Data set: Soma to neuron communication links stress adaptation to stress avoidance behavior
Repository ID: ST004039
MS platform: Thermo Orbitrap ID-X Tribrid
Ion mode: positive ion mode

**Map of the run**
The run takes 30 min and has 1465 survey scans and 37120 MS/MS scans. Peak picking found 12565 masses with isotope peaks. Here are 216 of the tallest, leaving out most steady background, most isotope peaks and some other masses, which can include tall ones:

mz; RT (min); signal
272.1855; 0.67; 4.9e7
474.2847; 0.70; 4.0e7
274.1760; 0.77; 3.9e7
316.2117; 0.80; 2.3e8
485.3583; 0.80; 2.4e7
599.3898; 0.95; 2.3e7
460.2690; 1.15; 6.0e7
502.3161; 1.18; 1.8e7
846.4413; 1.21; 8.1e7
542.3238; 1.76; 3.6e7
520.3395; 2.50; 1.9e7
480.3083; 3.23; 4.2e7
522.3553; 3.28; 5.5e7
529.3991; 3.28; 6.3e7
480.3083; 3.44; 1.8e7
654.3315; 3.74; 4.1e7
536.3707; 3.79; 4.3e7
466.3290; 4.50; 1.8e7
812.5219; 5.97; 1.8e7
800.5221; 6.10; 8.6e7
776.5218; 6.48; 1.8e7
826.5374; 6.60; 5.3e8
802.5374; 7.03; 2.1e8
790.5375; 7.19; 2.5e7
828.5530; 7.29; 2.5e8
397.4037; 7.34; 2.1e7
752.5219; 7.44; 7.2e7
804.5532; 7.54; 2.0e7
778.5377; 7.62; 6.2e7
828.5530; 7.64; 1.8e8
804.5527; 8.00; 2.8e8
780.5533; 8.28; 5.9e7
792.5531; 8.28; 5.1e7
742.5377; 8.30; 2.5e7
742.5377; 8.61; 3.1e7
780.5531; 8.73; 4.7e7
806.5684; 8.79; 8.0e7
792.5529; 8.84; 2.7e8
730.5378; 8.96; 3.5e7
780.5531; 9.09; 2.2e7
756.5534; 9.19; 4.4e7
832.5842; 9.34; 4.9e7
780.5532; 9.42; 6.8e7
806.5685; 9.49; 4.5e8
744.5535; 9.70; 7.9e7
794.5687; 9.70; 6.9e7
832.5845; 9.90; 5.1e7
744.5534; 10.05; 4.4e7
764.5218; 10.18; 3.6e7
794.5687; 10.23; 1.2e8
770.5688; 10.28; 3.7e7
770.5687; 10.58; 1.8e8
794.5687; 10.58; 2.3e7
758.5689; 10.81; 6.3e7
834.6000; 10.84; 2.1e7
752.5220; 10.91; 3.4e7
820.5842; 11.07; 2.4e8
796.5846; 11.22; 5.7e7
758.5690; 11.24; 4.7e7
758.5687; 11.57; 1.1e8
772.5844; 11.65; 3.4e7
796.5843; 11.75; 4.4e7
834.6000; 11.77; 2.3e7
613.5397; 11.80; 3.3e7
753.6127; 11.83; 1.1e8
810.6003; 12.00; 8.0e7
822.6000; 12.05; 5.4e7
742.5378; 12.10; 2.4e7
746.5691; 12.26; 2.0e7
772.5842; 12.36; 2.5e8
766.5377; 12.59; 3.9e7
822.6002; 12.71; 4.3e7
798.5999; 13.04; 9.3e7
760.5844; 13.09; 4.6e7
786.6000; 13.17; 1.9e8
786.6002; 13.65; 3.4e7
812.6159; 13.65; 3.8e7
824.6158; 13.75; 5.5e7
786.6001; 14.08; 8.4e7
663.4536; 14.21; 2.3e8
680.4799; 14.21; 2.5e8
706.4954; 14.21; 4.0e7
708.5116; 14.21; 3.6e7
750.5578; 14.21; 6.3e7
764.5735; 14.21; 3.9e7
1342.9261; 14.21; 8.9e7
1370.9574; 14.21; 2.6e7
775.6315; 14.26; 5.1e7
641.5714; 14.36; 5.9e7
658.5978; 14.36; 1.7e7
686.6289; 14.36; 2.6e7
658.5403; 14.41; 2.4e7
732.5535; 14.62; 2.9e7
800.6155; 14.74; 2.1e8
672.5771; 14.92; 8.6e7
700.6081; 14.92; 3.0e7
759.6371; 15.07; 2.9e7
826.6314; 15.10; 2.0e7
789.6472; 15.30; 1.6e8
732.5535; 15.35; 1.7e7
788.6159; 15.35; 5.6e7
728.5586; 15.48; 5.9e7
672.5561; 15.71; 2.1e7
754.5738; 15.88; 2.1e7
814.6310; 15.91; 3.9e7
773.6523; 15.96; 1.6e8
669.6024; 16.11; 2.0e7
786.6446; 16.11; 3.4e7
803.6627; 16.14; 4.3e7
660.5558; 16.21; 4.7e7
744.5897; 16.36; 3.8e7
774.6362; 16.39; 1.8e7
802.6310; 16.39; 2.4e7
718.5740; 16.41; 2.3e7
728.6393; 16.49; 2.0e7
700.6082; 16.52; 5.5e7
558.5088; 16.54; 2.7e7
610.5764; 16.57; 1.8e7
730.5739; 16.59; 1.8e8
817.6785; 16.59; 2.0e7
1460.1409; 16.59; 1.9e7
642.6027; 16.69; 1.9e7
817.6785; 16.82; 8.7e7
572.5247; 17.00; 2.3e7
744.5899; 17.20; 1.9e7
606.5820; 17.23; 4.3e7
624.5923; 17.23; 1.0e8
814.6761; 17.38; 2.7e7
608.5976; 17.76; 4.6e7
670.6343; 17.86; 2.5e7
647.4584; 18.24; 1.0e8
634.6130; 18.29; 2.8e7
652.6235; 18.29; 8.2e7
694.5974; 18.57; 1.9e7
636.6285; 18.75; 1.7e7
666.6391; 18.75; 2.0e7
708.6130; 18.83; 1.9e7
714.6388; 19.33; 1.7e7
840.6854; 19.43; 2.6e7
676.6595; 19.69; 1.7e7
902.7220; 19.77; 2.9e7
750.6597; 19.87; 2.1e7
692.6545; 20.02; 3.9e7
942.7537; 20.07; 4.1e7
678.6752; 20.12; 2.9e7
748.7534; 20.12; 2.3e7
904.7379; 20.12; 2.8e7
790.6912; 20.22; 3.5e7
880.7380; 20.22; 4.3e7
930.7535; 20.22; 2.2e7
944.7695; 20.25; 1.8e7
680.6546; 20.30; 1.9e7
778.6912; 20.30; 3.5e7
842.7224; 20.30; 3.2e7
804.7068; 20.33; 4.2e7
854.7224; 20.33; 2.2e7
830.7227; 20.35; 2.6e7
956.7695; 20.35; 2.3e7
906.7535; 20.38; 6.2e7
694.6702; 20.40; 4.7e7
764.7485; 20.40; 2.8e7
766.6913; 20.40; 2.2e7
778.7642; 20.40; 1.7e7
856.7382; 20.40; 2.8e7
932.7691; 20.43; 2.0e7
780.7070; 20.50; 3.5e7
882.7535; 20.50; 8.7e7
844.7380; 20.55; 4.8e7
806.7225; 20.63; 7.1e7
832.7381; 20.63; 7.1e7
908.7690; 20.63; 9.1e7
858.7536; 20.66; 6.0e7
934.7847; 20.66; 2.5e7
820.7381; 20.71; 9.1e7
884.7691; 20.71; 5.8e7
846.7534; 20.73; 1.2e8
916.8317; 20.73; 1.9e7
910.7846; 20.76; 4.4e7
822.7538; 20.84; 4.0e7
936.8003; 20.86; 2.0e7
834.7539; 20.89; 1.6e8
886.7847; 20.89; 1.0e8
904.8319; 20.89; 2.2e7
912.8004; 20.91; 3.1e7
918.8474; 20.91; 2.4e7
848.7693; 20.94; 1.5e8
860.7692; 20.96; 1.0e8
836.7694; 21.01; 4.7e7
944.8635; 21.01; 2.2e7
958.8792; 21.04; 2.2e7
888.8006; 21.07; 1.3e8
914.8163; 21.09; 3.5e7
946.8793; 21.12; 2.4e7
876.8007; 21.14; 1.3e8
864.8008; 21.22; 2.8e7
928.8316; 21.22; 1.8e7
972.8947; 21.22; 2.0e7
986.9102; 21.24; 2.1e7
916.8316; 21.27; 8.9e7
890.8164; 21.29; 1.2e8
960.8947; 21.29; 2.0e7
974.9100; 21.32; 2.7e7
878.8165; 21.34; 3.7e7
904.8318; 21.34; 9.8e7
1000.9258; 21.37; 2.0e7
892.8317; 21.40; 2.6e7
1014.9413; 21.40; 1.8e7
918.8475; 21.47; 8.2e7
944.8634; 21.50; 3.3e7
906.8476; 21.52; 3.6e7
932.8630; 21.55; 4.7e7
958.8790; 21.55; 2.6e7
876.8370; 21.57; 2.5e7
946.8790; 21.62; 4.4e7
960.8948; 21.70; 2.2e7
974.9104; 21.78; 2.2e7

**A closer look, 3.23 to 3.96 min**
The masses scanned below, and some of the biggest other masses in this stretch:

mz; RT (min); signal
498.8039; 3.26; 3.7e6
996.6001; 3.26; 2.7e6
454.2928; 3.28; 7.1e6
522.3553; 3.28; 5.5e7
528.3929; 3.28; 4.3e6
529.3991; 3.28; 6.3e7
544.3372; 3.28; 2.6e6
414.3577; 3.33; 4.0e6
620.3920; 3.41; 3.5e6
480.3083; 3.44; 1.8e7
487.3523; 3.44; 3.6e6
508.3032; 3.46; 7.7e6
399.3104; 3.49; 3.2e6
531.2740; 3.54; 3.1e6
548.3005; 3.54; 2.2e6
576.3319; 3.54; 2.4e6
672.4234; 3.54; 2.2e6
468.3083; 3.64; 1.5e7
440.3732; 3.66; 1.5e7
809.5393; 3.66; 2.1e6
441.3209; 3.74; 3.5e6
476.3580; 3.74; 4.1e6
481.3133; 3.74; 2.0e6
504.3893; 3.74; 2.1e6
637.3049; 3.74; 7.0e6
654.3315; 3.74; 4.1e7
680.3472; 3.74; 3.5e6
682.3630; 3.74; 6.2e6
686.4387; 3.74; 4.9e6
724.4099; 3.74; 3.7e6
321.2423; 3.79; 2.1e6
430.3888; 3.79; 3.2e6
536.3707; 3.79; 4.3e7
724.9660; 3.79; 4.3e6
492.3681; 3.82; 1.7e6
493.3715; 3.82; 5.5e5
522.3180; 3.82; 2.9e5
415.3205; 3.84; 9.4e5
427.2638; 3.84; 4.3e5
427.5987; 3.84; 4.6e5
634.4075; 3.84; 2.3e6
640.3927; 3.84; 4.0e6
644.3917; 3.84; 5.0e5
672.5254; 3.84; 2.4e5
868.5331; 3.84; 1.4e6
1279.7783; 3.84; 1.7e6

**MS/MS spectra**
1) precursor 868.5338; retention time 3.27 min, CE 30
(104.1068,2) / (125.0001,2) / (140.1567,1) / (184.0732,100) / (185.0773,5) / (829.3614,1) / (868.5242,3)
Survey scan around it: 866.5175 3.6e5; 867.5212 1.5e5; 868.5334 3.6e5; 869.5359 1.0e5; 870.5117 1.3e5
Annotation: Ion formula probably C46H79NO12P+.
Peak assignments: 868.5242 precursor; 184.0732 C5H15NO4P+

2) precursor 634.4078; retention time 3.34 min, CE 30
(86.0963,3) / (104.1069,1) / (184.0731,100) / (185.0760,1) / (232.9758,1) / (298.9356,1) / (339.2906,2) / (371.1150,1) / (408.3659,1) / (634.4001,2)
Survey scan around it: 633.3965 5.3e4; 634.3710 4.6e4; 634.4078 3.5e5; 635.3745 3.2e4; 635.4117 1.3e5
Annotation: Tentatively the lipid PC 24:2;O (C32H60NO9P, [M+H]+).
Peak assignments: 634.4001 precursor; 184.0731 C5H15NO4P+

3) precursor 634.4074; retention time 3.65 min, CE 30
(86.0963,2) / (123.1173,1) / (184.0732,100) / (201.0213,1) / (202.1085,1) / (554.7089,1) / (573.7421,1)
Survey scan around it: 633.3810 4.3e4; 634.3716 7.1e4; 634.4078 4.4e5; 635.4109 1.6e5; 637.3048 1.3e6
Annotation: Ion C32H61NO9P+, likely [M+H]+ of C32H60NO9P; structure open. Likely class: Glycerophospholipids.
Peak assignments: 184.0732 C5H15NO4P+

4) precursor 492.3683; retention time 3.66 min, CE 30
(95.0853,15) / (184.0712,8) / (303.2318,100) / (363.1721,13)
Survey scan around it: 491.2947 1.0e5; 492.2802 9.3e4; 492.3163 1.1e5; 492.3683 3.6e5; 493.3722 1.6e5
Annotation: Ion formula probably C29H50NO5+. A better scan would help confirm this.
Peak assignments: 303.2318 C20H31O2+; 95.0853 C7H11+

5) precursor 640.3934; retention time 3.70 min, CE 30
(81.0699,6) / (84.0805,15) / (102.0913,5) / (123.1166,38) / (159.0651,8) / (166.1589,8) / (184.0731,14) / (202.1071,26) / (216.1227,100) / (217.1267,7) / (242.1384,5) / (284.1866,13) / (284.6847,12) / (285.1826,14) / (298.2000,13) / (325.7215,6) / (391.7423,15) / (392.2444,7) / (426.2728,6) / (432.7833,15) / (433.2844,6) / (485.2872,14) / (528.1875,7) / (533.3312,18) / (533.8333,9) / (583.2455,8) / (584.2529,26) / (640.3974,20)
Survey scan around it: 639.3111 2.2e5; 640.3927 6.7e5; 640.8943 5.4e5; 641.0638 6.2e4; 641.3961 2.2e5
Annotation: Low-mass fragments fit 166.1589 C11H20N+, 159.0651 C7H11O4+, 123.1166 C9H15+, 102.0913 C5H12NO+, 84.0805 C5H10N+, 81.0699 C6H9+. The spectrum may be mixed.

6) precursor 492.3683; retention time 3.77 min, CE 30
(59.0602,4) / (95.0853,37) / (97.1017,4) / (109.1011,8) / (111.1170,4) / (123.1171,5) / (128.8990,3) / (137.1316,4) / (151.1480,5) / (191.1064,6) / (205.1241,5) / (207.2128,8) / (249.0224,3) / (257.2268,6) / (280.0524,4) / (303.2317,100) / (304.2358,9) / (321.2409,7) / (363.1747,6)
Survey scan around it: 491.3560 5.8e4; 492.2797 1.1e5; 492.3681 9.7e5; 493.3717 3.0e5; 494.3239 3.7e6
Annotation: Ion formula probably C29H50NO5+.
Peak assignments: 321.2409 C20H33O3+; 303.2317 C20H31O2+; 191.1064 C12H15O2+; 151.1480 C11H19+; 123.1171 C9H15+; 111.1170 C8H15+; 109.1011 C8H13+; 95.0853 C7H11+

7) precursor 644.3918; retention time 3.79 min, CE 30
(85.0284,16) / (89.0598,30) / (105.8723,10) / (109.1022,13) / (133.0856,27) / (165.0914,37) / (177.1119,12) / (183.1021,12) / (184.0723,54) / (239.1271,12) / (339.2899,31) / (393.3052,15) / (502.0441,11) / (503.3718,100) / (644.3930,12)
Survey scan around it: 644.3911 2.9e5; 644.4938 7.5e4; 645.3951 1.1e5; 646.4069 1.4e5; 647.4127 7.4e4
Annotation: Ion formula probably C33H59NO9P+.
Peak assignments: 644.3930 precursor; 503.3718 C31H51O5+; 239.1271 C13H19O4+; 184.0723 C5H15NO4P+; 183.1021 C10H15O3+; 165.0914 C10H13O2+; 85.0284 C4H5O2+

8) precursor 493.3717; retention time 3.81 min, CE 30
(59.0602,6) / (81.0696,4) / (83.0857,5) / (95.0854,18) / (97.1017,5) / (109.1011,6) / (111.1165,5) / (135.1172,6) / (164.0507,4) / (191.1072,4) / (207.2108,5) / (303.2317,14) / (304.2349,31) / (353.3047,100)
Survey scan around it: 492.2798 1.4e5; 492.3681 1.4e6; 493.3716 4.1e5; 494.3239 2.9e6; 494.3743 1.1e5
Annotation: Ion formula probably C29H50NO5+. What was isolated is the M+1 isotope of that ion.

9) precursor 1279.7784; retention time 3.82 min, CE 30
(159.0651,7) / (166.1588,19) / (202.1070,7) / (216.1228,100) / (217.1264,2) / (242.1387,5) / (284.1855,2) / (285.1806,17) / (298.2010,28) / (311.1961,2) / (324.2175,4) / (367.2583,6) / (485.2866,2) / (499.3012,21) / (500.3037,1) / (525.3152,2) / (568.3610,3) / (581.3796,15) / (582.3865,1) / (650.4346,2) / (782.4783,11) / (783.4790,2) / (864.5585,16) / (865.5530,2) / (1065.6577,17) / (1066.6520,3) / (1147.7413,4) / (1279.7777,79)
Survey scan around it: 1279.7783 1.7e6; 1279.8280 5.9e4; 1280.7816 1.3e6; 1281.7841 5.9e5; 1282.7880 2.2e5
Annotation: Low-mass fragments fit 166.1588 C11H20N+, 159.0651 C7H11O4+.

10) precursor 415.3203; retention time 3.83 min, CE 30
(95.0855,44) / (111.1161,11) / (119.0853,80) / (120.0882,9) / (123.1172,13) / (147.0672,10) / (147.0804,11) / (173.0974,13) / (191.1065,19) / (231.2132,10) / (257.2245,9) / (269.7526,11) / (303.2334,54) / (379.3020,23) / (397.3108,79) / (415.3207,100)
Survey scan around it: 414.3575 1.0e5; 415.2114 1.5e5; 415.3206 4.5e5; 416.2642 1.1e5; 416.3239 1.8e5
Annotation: Composition C27H43O3+; not identified further.

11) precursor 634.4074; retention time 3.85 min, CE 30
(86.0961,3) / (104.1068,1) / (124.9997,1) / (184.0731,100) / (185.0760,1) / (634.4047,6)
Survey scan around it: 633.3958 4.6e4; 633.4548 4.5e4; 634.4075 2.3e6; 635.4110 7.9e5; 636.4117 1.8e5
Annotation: Tentatively the lipid PC 24:2;O (C32H60NO9P, [M+H]+).
Peak assignments: 634.4047 precursor; 184.0731 C5H15NO4P+

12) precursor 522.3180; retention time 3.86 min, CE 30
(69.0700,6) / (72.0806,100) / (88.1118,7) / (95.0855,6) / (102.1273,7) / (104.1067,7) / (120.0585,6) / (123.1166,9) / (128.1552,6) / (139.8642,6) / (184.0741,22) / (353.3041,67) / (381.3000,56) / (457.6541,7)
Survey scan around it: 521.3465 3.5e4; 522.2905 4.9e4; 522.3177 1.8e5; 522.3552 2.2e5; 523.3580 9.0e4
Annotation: Ion formula probably C25H49NO8P+. The spectrum may be mixed.
Peak assignments: 381.3000 C23H41O4+; 353.3041 C22H41O3+; 123.1166 C9H15+; 104.1067 C5H14NO+; 102.1273 C6H16N+; 95.0855 C7H11+; 88.1118 C5H14N+; 72.0806 C4H10N+; 69.0700 C5H9+

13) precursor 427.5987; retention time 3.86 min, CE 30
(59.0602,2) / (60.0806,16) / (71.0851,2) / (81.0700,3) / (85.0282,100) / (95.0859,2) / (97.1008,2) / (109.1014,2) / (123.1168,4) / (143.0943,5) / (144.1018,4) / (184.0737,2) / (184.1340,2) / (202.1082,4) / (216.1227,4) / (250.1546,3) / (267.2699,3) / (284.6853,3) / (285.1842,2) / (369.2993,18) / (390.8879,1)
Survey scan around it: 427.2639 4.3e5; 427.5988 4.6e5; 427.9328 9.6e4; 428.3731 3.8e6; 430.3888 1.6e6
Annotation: Low-mass fragments fit 85.0282 C4H5O2+, 60.0806 C3H10N+. The spectrum may be mixed.

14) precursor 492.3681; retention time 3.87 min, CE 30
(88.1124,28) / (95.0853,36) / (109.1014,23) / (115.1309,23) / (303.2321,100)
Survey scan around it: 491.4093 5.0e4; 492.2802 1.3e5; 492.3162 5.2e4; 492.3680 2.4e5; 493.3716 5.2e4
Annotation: Ion formula probably C29H50NO5+. The spectrum may be mixed.
Peak assignments: 303.2321 C20H31O2+; 109.1014 C8H13+; 95.0853 C7H11+; 88.1124 C5H14N+

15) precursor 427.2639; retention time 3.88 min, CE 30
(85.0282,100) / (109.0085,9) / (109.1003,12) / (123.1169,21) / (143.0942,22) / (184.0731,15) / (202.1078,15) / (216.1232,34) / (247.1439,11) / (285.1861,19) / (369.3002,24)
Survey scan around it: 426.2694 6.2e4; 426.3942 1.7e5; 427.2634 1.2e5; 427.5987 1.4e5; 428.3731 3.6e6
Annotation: Low-mass fragments fit 123.1169 C9H15+, 85.0282 C4H5O2+. The spectrum may be mixed.

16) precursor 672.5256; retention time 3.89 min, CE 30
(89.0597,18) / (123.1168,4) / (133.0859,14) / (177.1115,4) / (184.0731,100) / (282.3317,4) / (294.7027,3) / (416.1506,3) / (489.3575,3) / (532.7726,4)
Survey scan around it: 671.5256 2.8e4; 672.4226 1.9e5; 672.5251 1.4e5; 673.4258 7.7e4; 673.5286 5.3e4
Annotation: Low-mass fragments fit 133.0859 C6H13O3+, 89.0597 C4H9O2+. The spectrum may be mixed.

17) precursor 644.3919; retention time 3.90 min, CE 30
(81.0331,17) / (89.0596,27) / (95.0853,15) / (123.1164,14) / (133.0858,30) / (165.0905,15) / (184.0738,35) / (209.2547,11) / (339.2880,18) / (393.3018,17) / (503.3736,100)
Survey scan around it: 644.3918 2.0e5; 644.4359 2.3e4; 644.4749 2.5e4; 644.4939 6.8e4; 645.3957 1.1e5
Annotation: Ion formula probably C33H59NO9P+. A better scan would help confirm this.
Peak assignments: 339.2880 C21H39O3+; 184.0738 C5H15NO4P+; 165.0905 C10H13O2+; 123.1164 C9H15+; 95.0853 C7H11+; 81.0331 C5H5O+

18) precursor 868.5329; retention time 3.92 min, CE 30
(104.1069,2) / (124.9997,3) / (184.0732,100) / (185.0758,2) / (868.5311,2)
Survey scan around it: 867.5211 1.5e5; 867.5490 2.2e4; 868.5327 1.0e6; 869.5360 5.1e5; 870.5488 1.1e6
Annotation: Ion formula probably C46H79NO12P+.
Peak assignments: 868.5311 precursor; 184.0732 C5H15NO4P+

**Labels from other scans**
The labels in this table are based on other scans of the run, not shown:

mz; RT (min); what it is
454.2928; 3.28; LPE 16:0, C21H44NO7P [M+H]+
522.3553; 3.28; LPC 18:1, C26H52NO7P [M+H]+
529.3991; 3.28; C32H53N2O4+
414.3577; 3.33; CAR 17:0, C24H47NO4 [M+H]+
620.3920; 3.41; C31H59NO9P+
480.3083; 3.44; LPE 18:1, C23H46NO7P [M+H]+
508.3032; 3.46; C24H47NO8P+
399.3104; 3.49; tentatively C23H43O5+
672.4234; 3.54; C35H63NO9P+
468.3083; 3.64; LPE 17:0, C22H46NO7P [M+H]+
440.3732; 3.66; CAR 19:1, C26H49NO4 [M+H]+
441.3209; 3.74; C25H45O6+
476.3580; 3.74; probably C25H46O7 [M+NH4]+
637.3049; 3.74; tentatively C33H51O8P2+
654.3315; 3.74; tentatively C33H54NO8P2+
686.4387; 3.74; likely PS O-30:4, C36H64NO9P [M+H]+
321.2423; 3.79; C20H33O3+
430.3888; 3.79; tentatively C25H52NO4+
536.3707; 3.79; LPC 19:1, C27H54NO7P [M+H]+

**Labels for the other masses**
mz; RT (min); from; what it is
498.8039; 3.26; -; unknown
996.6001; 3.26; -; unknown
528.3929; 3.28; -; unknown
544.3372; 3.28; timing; probably [M+Na]+ of the molecule that gives 522.3553 (LPC 18:1)
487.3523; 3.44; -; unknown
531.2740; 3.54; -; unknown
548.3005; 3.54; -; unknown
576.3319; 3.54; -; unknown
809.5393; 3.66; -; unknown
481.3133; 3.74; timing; probably [M+Na]+ of the molecule that gives 476.3580 (C25H46O7)
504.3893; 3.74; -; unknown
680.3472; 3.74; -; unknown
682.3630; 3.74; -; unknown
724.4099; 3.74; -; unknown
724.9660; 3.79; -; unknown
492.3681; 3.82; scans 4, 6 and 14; tentatively C29H50NO5+
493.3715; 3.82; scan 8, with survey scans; probably an isotope peak of 492.3681
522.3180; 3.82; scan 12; tentatively C25H49NO8P+ (the spectrum may be mixed)
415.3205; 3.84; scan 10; probably C27H43O3+
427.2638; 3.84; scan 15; unknown
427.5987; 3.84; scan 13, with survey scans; probably an isotope peak of 427.2638
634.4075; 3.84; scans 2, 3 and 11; tentatively PC 24:2;O, C32H60NO9P [M+H]+
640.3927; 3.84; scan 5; unknown
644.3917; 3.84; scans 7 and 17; tentatively C33H59NO9P+
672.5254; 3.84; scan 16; unknown
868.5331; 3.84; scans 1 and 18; tentatively C46H79NO12P+
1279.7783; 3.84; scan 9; unknown

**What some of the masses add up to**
- At 3.28 min, 2 masses probably come from one molecule, LPC 18:1 (C26H52NO7P): 522.3553 [M+H]+ and 544.3372 [M+Na]+.
- At 3.74 min, 2 masses probably come from one molecule, C25H46O7: 476.3580 [M+NH4]+ and 481.3133 [M+Na]+.